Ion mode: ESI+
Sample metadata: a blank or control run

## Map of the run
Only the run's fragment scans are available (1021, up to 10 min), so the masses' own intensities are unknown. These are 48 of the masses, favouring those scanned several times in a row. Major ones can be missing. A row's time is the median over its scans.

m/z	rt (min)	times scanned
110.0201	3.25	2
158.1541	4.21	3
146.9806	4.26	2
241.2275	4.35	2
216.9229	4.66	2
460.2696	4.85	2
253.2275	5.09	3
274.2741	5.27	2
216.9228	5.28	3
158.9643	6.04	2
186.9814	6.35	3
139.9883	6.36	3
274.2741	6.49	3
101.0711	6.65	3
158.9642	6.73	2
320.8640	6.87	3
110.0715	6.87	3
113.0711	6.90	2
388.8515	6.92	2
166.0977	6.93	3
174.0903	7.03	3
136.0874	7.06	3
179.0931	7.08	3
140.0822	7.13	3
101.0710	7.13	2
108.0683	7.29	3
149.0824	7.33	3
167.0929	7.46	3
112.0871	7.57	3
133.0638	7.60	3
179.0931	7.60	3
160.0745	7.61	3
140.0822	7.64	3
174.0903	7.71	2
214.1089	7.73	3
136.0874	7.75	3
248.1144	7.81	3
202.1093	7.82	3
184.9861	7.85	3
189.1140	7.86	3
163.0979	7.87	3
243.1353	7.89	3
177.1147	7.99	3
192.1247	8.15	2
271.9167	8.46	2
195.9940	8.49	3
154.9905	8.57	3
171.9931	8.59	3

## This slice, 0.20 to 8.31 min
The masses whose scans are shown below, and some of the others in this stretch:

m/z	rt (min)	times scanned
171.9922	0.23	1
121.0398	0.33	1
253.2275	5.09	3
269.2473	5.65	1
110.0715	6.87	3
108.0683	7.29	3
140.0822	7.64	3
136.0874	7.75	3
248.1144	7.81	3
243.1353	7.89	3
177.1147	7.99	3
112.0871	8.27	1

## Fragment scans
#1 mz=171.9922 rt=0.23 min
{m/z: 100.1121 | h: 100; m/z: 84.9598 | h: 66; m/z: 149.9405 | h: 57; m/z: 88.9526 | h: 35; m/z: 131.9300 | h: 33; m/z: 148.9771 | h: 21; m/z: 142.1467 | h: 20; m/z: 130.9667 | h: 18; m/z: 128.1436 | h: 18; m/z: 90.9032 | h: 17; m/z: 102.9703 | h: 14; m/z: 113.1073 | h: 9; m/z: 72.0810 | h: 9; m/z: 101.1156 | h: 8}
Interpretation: Unknown.

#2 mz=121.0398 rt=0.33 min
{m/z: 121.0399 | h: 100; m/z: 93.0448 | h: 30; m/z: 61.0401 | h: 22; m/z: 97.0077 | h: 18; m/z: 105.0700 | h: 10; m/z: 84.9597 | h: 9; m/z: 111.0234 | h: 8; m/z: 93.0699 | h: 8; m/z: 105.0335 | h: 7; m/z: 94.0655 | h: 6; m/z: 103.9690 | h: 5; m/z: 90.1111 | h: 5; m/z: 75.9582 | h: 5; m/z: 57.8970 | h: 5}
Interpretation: Ion C6H5N2O+, likely [M+H]+ of C6H4N2O; structure open.

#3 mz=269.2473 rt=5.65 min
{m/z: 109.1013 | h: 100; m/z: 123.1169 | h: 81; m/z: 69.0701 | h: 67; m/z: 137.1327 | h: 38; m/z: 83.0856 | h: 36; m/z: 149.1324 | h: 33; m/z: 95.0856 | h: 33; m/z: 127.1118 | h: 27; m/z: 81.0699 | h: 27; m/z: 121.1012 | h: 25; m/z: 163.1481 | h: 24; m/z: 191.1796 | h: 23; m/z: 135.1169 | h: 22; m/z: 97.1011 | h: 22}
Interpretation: Ion C17H33O2+, likely [M+H]+ of C17H32O2; structure open. Estimated probability 0.86.
Ranked candidates for C17H32O2 [M+H]+:
- CC(O)CC1C(C)(O)CCC2C(C)(C)CCCC21C: 16%
- something else: 84%
Peaks:
- 191.1796 C14H23+
- 137.1327 C10H17+
- 135.1169 C10H15+
- 127.1118 C8H15O+
- 123.1169 C9H15+
- 121.1012 C9H13+
- 109.1013 C8H13+
- 97.1011 C7H13+
- 95.0856 C7H11+
- 83.0856 C6H11+
- 81.0699 C6H9+
- 69.0701 C5H9+

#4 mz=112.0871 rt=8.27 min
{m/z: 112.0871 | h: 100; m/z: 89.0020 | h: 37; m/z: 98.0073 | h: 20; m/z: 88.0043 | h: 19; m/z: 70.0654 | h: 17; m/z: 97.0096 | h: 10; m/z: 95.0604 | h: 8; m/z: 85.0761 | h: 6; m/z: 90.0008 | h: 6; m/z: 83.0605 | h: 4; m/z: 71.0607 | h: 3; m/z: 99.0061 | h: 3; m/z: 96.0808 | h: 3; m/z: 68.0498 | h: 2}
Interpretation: The ion is C5H10N3+. This scan alone may not settle the call.

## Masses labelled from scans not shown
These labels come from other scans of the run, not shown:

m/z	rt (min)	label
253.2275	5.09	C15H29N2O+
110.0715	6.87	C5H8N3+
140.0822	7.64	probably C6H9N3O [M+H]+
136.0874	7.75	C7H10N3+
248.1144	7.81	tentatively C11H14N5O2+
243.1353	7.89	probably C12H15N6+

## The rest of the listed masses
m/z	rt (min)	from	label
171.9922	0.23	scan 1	no label
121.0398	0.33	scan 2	probably C6H4N2O [M+H]+
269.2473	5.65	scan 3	probably C17H32O2 [M+H]+
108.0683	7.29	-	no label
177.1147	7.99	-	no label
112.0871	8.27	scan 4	probably C5H10N3+